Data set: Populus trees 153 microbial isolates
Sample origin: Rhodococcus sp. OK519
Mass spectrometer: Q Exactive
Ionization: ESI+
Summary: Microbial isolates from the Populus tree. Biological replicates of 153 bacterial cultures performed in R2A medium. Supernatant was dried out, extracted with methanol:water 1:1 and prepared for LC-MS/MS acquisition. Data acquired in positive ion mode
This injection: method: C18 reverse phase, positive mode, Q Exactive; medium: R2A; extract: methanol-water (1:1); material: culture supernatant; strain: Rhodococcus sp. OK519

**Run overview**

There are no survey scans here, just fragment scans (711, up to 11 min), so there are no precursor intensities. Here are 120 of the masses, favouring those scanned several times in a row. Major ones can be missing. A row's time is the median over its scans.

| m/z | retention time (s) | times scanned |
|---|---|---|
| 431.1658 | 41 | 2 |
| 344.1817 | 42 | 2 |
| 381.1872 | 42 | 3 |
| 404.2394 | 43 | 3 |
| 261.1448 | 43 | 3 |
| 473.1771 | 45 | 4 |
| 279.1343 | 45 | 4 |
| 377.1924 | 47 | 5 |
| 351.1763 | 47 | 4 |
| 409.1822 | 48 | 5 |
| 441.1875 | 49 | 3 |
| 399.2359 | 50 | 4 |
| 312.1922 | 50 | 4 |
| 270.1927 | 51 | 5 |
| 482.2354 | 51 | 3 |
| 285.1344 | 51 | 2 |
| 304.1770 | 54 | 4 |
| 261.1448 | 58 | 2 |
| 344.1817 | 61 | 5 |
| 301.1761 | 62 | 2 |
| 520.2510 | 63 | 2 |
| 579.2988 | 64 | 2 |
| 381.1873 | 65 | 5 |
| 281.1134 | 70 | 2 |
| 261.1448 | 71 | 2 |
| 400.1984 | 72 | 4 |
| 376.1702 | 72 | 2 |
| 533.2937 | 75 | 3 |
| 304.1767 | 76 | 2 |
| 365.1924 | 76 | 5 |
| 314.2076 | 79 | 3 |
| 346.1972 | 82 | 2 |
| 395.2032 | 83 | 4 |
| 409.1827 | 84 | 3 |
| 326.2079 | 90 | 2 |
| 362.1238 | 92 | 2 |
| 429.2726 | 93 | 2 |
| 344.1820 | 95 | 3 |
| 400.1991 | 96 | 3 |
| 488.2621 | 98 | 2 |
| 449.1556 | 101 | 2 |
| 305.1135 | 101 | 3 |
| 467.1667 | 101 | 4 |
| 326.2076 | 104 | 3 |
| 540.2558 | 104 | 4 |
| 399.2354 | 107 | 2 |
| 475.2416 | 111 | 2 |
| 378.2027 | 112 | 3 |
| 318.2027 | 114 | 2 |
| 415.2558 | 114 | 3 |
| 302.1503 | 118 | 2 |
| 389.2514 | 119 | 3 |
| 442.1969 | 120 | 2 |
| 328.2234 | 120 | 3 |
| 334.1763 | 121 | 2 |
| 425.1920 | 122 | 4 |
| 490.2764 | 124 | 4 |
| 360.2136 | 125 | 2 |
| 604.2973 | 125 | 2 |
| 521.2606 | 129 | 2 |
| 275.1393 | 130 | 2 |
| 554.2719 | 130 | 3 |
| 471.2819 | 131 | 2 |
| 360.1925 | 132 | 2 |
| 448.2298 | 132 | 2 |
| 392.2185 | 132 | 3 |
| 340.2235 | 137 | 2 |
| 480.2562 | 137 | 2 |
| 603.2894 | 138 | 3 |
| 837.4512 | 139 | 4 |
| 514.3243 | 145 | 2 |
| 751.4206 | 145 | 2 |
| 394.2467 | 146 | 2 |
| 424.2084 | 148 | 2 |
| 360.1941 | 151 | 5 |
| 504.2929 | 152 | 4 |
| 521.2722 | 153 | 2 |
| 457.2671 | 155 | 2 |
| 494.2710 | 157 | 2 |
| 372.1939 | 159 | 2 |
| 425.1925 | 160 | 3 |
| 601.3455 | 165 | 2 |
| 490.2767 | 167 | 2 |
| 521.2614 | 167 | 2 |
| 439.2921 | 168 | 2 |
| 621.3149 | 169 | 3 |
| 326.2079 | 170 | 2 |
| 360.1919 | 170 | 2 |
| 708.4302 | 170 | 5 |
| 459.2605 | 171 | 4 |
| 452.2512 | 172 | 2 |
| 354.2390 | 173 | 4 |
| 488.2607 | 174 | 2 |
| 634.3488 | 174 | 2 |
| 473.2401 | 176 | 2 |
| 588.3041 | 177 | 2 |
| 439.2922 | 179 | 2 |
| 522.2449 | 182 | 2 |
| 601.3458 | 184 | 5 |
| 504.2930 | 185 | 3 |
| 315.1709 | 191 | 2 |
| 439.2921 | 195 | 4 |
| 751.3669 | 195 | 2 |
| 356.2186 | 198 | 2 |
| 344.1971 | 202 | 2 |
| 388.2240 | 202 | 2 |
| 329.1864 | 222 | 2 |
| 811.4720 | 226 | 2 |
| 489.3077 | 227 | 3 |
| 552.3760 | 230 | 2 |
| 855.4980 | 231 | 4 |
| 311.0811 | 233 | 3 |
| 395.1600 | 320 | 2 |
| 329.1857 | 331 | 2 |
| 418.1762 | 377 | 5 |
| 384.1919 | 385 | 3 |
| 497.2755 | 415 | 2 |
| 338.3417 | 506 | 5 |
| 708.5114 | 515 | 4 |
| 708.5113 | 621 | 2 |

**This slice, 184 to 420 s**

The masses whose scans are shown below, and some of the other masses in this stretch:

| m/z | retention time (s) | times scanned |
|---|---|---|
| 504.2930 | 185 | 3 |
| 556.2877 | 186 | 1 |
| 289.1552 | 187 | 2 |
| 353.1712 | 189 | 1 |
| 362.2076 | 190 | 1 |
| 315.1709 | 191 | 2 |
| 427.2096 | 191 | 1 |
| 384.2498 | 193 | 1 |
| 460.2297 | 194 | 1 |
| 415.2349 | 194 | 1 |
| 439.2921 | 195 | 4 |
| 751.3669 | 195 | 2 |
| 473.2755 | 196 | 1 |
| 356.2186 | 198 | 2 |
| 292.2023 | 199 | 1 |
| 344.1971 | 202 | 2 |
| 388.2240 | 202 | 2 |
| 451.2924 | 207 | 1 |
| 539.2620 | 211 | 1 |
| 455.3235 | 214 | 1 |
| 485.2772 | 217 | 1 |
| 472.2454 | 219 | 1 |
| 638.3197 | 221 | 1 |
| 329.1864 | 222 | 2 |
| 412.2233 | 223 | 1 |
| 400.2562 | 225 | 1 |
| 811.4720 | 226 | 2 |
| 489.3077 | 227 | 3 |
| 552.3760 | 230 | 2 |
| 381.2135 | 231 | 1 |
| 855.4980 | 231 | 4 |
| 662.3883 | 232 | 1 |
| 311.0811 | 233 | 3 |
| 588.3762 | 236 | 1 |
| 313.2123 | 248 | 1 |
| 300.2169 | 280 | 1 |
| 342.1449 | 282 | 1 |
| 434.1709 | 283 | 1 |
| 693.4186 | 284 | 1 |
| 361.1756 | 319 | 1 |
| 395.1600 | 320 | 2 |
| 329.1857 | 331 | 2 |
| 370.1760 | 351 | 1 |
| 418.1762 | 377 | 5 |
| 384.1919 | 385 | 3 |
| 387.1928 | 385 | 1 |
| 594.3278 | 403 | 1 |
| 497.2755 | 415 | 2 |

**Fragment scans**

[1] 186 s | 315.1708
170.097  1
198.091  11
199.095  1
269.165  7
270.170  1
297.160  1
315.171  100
C18H23N2O3+; most likely C18H22N2O3 as [M+H]+. No structure assigned.
Peak assignments:
  m/z 315.171 precursor
  m/z 297.160 C18H21N2O2+ (H2O lost)
  m/z 269.165 C17H21N2O+ (CH2O2 lost)
  m/z 198.091 C13H12NO+ (C5H11NO2 lost)
  m/z 170.097 C12H12N+ (C6H11NO3 lost)

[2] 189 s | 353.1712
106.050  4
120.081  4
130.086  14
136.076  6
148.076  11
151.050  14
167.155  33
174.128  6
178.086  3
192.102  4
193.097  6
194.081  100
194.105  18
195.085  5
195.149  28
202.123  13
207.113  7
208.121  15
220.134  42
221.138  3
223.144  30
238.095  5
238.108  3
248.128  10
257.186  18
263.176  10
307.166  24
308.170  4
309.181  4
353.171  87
C17H25N2O6+; most likely C17H24N2O6 as [M+H]+. No structure assigned. Likely class: Carboxylic acids and derivatives.
Peak assignments:
  m/z 353.171 precursor
  m/z 307.166 C16H23N2O4+ (CH2O2 lost)
  m/z 263.176 C15H23N2O2+ (C2H2O4 lost)
  m/z 248.128 C14H18NO3+ (C3H7NO3 lost)
  m/z 223.144 C12H19N2O2+ (C5H6O4 lost)
  m/z 220.134 C13H18NO2+ (C4H7NO4 lost)
  m/z 208.121 C11H16N2O2+•
  m/z 207.113 C11H15N2O2+ (C6H10O4 lost)
  m/z 202.123 C13H16NO+ (C4H9NO5 lost)
  m/z 195.149 C11H19N2O+ (C6H6O5 lost)
  m/z 194.105 C10H14N2O2+•
  m/z 194.081 C10H12NO3+ (C7H13NO3 lost)
  m/z 193.097 C10H13N2O2+ (C7H12O4 lost)
  m/z 192.102 C11H14NO2+ (C6H11NO4 lost)
  m/z 174.128 C12H16N+ (C5H9NO6 lost)
  m/z 167.155 C10H19N2+ (C7H6O6 lost)
  m/z 151.050 C7H7N2O2+
  m/z 148.076 C9H10NO+
  m/z 136.076 C8H10NO+
  m/z 130.086 C6H12NO2+

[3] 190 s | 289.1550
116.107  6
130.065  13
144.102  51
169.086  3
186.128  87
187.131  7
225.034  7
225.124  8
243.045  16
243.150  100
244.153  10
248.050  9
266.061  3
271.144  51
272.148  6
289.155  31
Ion formula C16H21N2O3+; adduct and structure open. Likely class: Carboxylic acids and derivatives.
Peak assignments:
  m/z 289.155 precursor
  m/z 271.144 C16H19N2O2+ (H2O lost)
  m/z 243.150 C15H19N2O+ (CH2O2 lost)
  m/z 225.124 C11H17N2O3+ (C5H4 lost)
  m/z 186.128 C13H16N+ (C3H5NO3 lost)
  m/z 144.102 C7H14NO2+ (C9H7NO lost)
  m/z 130.065 C9H8N+ (C7H13NO3 lost)
  m/z 116.107 C6H14NO+ (C10H7NO2 lost)

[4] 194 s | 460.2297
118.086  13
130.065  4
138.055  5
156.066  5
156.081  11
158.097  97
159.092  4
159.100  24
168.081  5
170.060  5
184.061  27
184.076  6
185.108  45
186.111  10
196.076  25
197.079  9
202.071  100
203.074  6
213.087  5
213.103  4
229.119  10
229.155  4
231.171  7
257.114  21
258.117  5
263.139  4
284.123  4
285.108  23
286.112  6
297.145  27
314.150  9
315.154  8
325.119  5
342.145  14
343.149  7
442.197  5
C20H34N3O9+; most likely C20H33N3O9 as [M+H]+. No structure assigned. Likely class: Carboxylic acids and derivatives.
Peak assignments:
  m/z 342.145 C18H20N3O4+
  m/z 315.154 C14H23N2O6+ (C6H11NO3 lost)
  m/z 314.150 C17H20N3O3+
  m/z 297.145 C14H21N2O5+ (C6H13NO4 lost)
  m/z 285.108 C12H17N2O6+ (C8H17NO3 lost)
  m/z 257.114 C11H17N2O5+
  m/z 231.171 C11H23N2O3+
  m/z 229.119 C10H17N2O4+
  m/z 213.103 C13H13N2O+
  m/z 213.087 C9H13N2O4+
  m/z 202.071 C8H12NO5+
  m/z 196.076 C13H10NO+
  m/z 185.108 C12H13N2+
  m/z 184.076 C12H10NO+
  m/z 184.061 C8H10NO4+
  m/z 170.060 C11H8NO+
  m/z 168.081 C12H10N+
  m/z 159.092 C10H11N2+
  m/z 158.097 C11H12N+
  m/z 156.081 C11H10N+
  m/z 156.066 C7H10NO3+
  m/z 138.055 C7H8NO2+
  m/z 118.086 C5H12NO2+

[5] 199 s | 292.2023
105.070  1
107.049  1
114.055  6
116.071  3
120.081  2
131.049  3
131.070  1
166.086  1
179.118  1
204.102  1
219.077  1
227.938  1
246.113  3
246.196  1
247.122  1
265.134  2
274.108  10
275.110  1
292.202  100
By mass alone: 116.071 C5H10NO2+, 114.055 C5H8NO2+, 105.070 C8H9+.

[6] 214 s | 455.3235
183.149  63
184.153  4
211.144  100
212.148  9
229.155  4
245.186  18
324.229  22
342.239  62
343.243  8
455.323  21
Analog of diprotin A (CCC(C)C(N)C(=O)N1CCCC1C(=O)NC(C(=O)O)C(C)CC); mass difference +113.0841, +C6H11NO. (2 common, 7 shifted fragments) So [M+H]+ of C23H42N4O5. The scaffold is a hypothesis.
Peak assignments:
  m/z 455.323 precursor
  m/z 342.239 C17H32N3O4+ (C6H11NO lost)
  m/z 324.229 C17H30N3O3+ (C6H13NO2 lost)
  m/z 245.186 C12H25N2O3+
  m/z 229.155 C11H21N2O3+
  m/z 211.144 C11H19N2O2+
  m/z 183.149 C10H19N2O+

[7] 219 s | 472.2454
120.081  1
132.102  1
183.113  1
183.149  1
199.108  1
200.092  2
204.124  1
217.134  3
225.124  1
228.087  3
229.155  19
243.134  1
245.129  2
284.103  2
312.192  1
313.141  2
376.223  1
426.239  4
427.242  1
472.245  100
Ion formula probably C25H34N3O6+.
Peak assignments:
  m/z 472.245 precursor
  m/z 426.239 C24H32N3O4+ (CH2O2 lost)
  m/z 376.223 C20H30N3O4+ (C5H4O2 lost)
  m/z 284.103 C15H14N3O3+ (C10H20O3 lost)
  m/z 245.129 C14H17N2O2+
  m/z 229.155 C11H21N2O3+
  m/z 228.087 C10H14NO5+
  m/z 217.134 C13H17N2O+
  m/z 200.092 C9H14NO4+
  m/z 199.108 C9H15N2O3+

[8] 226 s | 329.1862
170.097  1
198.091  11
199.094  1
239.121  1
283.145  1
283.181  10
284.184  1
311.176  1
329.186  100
C19H25N2O3+; most likely C19H24N2O3 as [M+H]+. No structure assigned. Likely class: Carboxylic acids and derivatives.
Peak assignments:
  m/z 329.186 precursor
  m/z 311.176 C19H23N2O2+ (H2O lost)
  m/z 283.181 C18H23N2O+ (CH2O2 lost)
  m/z 283.145 C17H19N2O2+ (C2H6O lost)
  m/z 198.091 C13H12NO+ (C6H13NO2 lost)
  m/z 170.097 C12H12N+ (C7H13NO3 lost)

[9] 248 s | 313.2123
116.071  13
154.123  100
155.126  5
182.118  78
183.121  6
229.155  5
C16H29N2O4+; most likely C16H28N2O4 as [M+H]+. No structure assigned.
Peak assignments:
  m/z 229.155 C11H21N2O3+ (C5H8O lost)
  m/z 182.118 C10H16NO2+ (C6H13NO2 lost)
  m/z 154.123 C9H16NO+ (C7H13NO3 lost)
  m/z 116.071 C5H10NO2+ (C11H19NO2 lost)

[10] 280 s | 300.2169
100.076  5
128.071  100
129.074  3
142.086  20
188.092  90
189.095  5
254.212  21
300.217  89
C16H30NO4+; most likely C16H29NO4 as [M+H]+. No structure assigned. Likely class: Carboxylic acids and derivatives.
Peak assignments:
  m/z 300.217 precursor
  m/z 254.212 C15H28NO2+ (CH2O2 lost)
  m/z 188.092 C8H14NO4+ (C8H16 lost)
  m/z 142.086 C7H12NO2+ (C9H18O2 lost)
  m/z 128.071 C6H10NO2+ (C10H20O2 lost)
  m/z 100.076 C5H10NO+
Ranked candidates for C16H29NO4 [M+H]+:
  4-(2-ethylhexoxy)-4-oxo-2-pyrrolidin-1-ylbutanoic acid, CCCCC(CC)COC(=O)CC(C(=O)O)N1CCCC1, p=0.22
  CCCCC(CC)COC(=O)CCN1CCCC1C(=O)O (in silico), p=0.08
  none of these, p=0.70

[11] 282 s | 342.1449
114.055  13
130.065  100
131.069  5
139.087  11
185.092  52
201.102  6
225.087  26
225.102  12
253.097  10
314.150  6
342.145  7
C18H20N3O4+; most likely C18H19N3O4 as [M+H]+. No structure assigned.
Peak assignments:
  m/z 342.145 precursor
  m/z 314.150 C17H20N3O3+ (CO lost)
  m/z 253.097 C15H13N2O2+ (C3H7NO2 lost)
  m/z 225.102 C14H13N2O+ (C4H7NO3 lost)
  m/z 225.087 C10H13N2O4+ (C8H7N lost)
  m/z 201.102 C12H13N2O+ (C6H7NO3 lost)
  m/z 185.092 C8H13N2O3+ (C10H7NO lost)
  m/z 139.087 C7H11N2O+
  m/z 130.065 C9H8N+
  m/z 114.055 C5H8NO2+

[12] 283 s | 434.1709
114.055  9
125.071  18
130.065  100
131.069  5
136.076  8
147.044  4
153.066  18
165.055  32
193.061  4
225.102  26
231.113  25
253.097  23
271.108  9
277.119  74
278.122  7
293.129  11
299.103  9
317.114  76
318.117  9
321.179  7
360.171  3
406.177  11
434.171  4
C24H24N3O5+; most likely C24H23N3O5 as [M+H]+. No structure assigned.
Peak assignments:
  m/z 434.171 precursor
  m/z 406.177 C23H24N3O4+ (CO lost)
  m/z 317.114 C16H17N2O5+ (C8H7N lost)
  m/z 299.103 C16H15N2O4+ (C8H9NO lost)
  m/z 293.129 C18H17N2O2+ (C6H7NO3 lost)
  m/z 277.119 C14H17N2O4+ (C10H7NO lost)
  m/z 271.108 C15H15N2O3+ (C9H9NO2 lost)
  m/z 253.097 C15H13N2O2+ (C9H11NO3 lost)
  m/z 231.113 C13H15N2O2+
  m/z 225.102 C14H13N2O+
  m/z 165.055 C9H9O3+
  m/z 153.066 C7H9N2O2+
  m/z 136.076 C8H10NO+
  m/z 130.065 C9H8N+
  m/z 125.071 C6H9N2O+
  m/z 114.055 C5H8NO2+

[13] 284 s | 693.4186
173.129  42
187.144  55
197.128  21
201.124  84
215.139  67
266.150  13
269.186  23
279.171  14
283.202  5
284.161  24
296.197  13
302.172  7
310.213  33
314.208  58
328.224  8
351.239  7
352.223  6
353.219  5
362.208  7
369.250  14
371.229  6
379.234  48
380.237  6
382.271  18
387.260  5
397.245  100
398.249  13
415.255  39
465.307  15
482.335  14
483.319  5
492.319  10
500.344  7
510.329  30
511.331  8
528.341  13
C34H57N6O9+; most likely C34H56N6O9 as [M+H]+. No structure assigned.
Peak assignments:
  m/z 510.329 C25H44N5O6+ (C9H13NO3 lost)
  m/z 500.344 C24H46N5O6+ (C10H11NO3 lost)
  m/z 483.319 C24H43N4O6+
  m/z 482.335 C24H44N5O5+
  m/z 415.255 C19H35N4O6+
  m/z 387.260 C18H35N4O5+
  m/z 382.271 C20H36N3O4+
  m/z 362.208 C19H28N3O4+
  m/z 353.219 C17H29N4O4+
  m/z 352.223 C18H30N3O4+
  m/z 328.224 C16H30N3O4+
  m/z 314.208 C15H28N3O4+
  m/z 310.213 C16H28N3O3+
  m/z 302.172 C13H24N3O5+
  m/z 296.197 C15H26N3O3+
  m/z 284.161 C13H22N3O4+
  m/z 283.202 C15H27N2O3+
  m/z 279.171 C15H23N2O3+
  m/z 269.186 C14H25N2O3+
  m/z 266.150 C13H20N3O3+
  m/z 215.139 C10H19N2O3+
  m/z 201.124 C9H17N2O3+
  m/z 197.128 C10H17N2O2+
  m/z 187.144 C9H19N2O2+
  m/z 173.129 C8H17N2O2+

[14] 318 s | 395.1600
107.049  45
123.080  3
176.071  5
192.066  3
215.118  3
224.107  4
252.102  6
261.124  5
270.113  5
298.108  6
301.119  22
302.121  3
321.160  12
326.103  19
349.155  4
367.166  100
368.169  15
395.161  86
C22H23N2O5+; most likely C22H22N2O5 as [M+H]+. No structure assigned. Likely class: Carboxylic acids and derivatives.
Peak assignments:
  m/z 395.161 precursor
  m/z 367.166 C21H23N2O4+ (CO lost)
  m/z 349.155 C21H21N2O3+ (CH2O2 lost)
  m/z 326.103 C18H16NO5+ (C4H7N lost)
  m/z 321.160 C20H21N2O2+ (C2H2O3 lost)
  m/z 301.119 C16H17N2O4+ (C6H6O lost)
  m/z 298.108 C17H16NO4+ (C5H7NO lost)
  m/z 270.113 C16H16NO3+ (C6H7NO2 lost)
  m/z 261.124 C14H17N2O3+ (C8H6O2 lost)
  m/z 252.102 C16H14NO2+ (C6H9NO3 lost)
  m/z 176.071 C10H10NO2+
  m/z 107.049 C7H7O+

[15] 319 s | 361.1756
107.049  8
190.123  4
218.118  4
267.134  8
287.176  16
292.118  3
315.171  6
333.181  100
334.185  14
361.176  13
C19H25N2O5+; most likely C19H24N2O5 as [M+H]+. No structure assigned.
Peak assignments:
  m/z 361.176 precursor
  m/z 333.181 C18H25N2O4+ (CO lost)
  m/z 315.171 C18H23N2O3+ (CH2O2 lost)
  m/z 287.176 C17H23N2O2+ (C2H2O3 lost)
  m/z 267.134 C13H19N2O4+ (C6H6O lost)
  m/z 107.049 C7H7O+

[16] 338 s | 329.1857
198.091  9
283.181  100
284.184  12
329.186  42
C19H25N2O3+; most likely C19H24N2O3 as [M+H]+. No structure assigned. Likely class: Carboxylic acids and derivatives.
Peak assignments:
  m/z 329.186 precursor
  m/z 283.181 C18H23N2O+ (CH2O2 lost)
  m/z 198.091 C13H12NO+ (C6H13NO2 lost)

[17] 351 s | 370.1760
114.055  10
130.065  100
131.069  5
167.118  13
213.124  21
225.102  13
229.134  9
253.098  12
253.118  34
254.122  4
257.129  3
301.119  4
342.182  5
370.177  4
C20H24N3O4+; most likely C20H23N3O4 as [M+H]+. No structure assigned. Likely class: Carboxylic acids and derivatives.
Peak assignments:
  m/z 370.177 precursor
  m/z 342.182 C19H24N3O3+ (CO lost)
  m/z 301.119 C16H17N2O4+ (C4H7N lost)
  m/z 253.118 C12H17N2O4+ (C8H7N lost)
  m/z 253.098 C15H13N2O2+ (C5H11NO2 lost)
  m/z 229.134 C14H17N2O+ (C6H7NO3 lost)
  m/z 225.102 C14H13N2O+ (C6H11NO3 lost)
  m/z 213.124 C10H17N2O3+ (C10H7NO lost)
  m/z 167.118 C9H15N2O+
  m/z 130.065 C9H8N+
  m/z 114.055 C5H8NO2+

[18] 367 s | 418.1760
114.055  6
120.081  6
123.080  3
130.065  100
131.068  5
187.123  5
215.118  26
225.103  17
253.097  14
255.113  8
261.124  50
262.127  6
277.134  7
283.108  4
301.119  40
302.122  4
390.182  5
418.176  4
C24H24N3O4+; most likely C24H23N3O4 as [M+H]+. No structure assigned.
Peak assignments:
  m/z 418.176 precursor
  m/z 390.182 C23H24N3O3+ (CO lost)
  m/z 301.119 C16H17N2O4+ (C8H7N lost)
  m/z 277.134 C18H17N2O+ (C6H7NO3 lost)
  m/z 261.124 C14H17N2O3+ (C10H7NO lost)
  m/z 255.113 C15H15N2O2+ (C9H9NO2 lost)
  m/z 253.097 C15H13N2O2+ (C9H11NO2 lost)
  m/z 225.103 C14H13N2O+ (C10H11NO3 lost)
  m/z 215.118 C13H15N2O+
  m/z 187.123 C12H15N2+
  m/z 130.065 C9H8N+
  m/z 114.055 C5H8NO2+

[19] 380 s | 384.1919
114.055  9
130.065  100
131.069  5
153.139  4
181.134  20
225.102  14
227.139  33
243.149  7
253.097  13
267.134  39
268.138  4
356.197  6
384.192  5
C21H26N3O4+; most likely C21H25N3O4 as [M+H]+. No structure assigned. Likely class: Carboxylic acids and derivatives.
Peak assignments:
  m/z 384.192 precursor
  m/z 356.197 C20H26N3O3+ (CO lost)
  m/z 267.134 C13H19N2O4+ (C8H7N lost)
  m/z 253.097 C15H13N2O2+ (C6H13NO2 lost)
  m/z 243.149 C15H19N2O+ (C6H7NO3 lost)
  m/z 227.139 C11H19N2O3+ (C10H7NO lost)
  m/z 225.102 C14H13N2O+ (C7H13NO3 lost)
  m/z 181.134 C10H17N2O+
  m/z 130.065 C9H8N+
  m/z 114.055 C5H8NO2+

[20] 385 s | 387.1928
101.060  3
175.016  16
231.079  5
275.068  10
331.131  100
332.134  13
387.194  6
Mass differences fit C4H8 to 331.131. Tentative formulas, best first: C19H32O6P+, score 0.38.

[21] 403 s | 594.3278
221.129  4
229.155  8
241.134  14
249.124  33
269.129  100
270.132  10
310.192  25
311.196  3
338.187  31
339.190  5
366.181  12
C32H44N5O6+; most likely C32H43N5O6 as [M+H]+. No structure assigned.
Peak assignments:
  m/z 366.181 C21H24N3O3+
  m/z 338.187 C20H24N3O2+
  m/z 310.192 C19H24N3O+
  m/z 269.129 C16H17N2O2+
  m/z 249.124 C13H17N2O3+
  m/z 241.134 C15H17N2O+
  m/z 229.155 C11H21N2O3+

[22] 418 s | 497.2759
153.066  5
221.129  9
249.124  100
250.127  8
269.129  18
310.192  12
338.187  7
Ion formula C27H37N4O5+; adduct and structure open.
Peak assignments:
  m/z 338.187 C20H24N3O2+ (C7H13NO3 lost)
  m/z 310.192 C19H24N3O+ (C8H13NO4 lost)
  m/z 269.129 C16H17N2O2+
  m/z 249.124 C13H17N2O3+
  m/z 221.129 C12H17N2O2+
  m/z 153.066 C7H9N2O2+

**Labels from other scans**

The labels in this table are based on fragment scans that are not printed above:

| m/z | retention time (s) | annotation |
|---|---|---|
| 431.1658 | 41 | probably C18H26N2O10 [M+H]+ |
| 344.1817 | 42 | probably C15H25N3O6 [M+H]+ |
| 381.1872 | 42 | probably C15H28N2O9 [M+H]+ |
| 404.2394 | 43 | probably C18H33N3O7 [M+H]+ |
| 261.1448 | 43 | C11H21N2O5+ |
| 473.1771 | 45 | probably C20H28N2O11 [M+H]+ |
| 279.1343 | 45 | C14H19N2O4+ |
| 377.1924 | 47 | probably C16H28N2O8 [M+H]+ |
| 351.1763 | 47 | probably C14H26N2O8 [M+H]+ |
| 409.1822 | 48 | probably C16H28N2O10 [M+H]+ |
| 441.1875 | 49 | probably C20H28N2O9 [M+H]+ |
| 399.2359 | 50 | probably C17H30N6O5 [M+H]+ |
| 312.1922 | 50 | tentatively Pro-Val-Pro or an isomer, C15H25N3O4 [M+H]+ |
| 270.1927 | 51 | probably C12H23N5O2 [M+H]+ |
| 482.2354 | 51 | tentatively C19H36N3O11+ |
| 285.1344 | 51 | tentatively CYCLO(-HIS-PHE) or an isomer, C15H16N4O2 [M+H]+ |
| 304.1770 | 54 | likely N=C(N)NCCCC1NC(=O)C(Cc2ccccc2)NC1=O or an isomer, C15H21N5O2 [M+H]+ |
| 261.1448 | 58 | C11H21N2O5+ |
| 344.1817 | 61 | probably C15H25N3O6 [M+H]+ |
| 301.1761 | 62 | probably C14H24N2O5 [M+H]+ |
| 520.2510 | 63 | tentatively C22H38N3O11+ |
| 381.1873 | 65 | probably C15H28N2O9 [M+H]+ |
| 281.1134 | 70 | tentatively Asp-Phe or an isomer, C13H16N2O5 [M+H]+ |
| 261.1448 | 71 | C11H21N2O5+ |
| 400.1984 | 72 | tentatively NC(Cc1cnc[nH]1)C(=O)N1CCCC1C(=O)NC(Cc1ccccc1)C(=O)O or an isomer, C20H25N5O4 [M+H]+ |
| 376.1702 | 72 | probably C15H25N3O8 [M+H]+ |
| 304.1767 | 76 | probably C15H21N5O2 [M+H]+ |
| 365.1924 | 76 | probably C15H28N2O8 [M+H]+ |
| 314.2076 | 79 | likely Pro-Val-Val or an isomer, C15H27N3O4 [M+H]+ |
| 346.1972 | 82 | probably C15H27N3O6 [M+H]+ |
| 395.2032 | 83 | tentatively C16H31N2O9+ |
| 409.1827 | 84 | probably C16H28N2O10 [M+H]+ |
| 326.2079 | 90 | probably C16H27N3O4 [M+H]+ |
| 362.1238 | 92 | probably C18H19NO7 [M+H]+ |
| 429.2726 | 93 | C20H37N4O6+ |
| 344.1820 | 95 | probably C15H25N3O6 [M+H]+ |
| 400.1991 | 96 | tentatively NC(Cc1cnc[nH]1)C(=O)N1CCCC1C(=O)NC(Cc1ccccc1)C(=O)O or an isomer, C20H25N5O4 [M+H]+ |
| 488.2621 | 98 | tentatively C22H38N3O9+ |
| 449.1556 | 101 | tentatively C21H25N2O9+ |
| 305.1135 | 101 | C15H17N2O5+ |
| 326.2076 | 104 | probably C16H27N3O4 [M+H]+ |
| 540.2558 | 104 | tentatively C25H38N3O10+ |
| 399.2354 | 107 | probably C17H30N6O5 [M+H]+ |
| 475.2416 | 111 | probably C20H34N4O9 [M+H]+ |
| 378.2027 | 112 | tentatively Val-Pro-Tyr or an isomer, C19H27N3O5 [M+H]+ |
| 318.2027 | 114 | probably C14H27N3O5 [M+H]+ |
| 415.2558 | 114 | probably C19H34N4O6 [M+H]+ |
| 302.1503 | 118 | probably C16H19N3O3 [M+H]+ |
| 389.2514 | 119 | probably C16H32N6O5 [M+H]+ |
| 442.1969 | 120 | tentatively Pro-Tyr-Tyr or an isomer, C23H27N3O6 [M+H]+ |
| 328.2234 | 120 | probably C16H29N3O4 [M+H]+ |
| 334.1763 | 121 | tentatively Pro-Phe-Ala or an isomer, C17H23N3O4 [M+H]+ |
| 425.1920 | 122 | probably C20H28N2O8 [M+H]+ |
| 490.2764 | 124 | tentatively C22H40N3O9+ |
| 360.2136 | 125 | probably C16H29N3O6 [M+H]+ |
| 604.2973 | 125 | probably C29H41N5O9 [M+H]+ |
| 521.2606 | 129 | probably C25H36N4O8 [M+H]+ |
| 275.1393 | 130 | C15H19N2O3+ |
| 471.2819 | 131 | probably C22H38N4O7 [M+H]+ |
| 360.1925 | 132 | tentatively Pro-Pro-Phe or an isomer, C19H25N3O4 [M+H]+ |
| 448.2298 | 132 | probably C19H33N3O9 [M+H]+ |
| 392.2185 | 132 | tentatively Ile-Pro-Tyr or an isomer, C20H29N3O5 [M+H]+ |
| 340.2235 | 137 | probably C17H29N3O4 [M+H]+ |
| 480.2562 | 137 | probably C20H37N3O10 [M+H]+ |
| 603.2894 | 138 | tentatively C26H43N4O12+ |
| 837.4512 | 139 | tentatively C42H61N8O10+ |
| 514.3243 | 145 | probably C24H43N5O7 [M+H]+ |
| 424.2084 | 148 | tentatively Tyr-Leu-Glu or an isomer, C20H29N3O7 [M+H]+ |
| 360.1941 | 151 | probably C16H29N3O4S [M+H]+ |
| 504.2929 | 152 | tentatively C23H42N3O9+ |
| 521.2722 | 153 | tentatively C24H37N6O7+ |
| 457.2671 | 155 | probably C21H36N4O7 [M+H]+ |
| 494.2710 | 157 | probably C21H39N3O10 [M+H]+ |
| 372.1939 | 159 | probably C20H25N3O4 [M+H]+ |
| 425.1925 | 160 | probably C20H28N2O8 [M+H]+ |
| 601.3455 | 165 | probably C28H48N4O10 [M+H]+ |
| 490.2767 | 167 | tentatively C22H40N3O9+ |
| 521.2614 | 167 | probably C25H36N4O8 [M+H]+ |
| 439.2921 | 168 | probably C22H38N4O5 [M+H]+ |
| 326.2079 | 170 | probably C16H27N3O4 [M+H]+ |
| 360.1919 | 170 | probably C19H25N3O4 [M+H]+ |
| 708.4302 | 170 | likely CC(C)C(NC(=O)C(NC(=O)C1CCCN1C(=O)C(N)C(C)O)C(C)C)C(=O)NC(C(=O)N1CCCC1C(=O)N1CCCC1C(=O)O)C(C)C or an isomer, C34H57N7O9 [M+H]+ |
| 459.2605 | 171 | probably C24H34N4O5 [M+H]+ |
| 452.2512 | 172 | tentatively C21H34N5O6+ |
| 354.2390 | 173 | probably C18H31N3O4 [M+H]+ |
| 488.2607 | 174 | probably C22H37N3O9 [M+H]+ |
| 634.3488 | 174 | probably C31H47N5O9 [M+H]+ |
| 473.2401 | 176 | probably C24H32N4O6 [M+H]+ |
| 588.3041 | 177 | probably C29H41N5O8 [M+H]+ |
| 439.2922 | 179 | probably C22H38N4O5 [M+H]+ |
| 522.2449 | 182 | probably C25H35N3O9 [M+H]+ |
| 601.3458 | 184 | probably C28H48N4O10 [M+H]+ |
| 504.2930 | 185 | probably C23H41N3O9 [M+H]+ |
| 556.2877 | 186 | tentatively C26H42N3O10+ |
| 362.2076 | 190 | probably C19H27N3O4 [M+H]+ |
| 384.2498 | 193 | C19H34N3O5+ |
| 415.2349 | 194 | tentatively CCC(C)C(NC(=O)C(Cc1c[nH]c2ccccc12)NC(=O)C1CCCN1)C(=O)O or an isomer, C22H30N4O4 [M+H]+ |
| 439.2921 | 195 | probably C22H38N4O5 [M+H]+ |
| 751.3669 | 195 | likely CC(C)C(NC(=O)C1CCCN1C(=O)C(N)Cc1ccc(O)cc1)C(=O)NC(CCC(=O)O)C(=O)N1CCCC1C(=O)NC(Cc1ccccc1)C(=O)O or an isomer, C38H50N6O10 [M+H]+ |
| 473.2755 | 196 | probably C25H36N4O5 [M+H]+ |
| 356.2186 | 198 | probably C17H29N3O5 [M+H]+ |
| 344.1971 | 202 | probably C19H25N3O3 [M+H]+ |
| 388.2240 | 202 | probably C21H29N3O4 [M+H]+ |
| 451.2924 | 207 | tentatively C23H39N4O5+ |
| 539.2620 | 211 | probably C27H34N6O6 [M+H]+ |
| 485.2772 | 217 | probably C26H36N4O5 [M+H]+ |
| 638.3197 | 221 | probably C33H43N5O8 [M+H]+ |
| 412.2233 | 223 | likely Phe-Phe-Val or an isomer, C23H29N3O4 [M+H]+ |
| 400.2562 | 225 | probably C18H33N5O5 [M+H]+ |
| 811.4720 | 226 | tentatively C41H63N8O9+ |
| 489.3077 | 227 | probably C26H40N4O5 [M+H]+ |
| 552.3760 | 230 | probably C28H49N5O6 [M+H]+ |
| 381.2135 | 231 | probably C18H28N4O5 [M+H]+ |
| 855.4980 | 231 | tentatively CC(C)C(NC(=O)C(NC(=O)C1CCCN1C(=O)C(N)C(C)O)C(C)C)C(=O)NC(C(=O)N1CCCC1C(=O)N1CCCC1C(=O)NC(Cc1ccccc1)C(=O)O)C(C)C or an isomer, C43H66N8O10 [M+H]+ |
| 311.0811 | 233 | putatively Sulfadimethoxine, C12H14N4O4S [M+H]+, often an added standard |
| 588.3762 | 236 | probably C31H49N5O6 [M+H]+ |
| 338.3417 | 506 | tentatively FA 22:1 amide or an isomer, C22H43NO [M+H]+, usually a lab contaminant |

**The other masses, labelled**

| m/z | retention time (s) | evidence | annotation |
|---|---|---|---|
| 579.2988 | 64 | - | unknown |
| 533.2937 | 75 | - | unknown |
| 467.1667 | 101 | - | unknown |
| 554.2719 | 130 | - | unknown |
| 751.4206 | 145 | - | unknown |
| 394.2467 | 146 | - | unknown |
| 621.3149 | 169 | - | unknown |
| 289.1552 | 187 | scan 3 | C16H21N2O3+ |
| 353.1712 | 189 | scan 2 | probably C17H24N2O6 [M+H]+ |
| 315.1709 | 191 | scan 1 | probably C18H22N2O3 [M+H]+ |
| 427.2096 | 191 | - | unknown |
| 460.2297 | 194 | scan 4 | probably C20H33N3O9 [M+H]+ |
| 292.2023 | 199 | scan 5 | unknown |
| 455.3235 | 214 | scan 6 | probably C23H42N4O5 [M+H]+ |
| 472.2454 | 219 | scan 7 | tentatively C25H34N3O6+ |
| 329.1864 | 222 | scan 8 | probably C19H24N2O3 [M+H]+ |
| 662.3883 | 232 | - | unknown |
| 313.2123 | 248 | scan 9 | probably C16H28N2O4 [M+H]+ |
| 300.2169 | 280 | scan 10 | probably C16H29NO4 [M+H]+ |
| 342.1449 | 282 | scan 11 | probably C18H19N3O4 [M+H]+ |
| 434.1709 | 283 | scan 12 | probably C24H23N3O5 [M+H]+ |
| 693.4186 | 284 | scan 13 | probably C34H56N6O9 [M+H]+ |
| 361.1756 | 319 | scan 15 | probably C19H24N2O5 [M+H]+ |
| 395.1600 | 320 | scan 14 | probably C22H22N2O5 [M+H]+ |
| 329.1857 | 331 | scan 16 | probably C19H24N2O3 [M+H]+ |
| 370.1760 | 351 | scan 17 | probably C20H23N3O4 [M+H]+ |
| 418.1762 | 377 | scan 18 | probably C24H23N3O4 [M+H]+ |
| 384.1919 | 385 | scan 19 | probably C21H25N3O4 [M+H]+ |
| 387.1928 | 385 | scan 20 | unknown |
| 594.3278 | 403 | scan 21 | probably C32H43N5O6 [M+H]+ |
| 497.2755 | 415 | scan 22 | C27H37N4O5+ |
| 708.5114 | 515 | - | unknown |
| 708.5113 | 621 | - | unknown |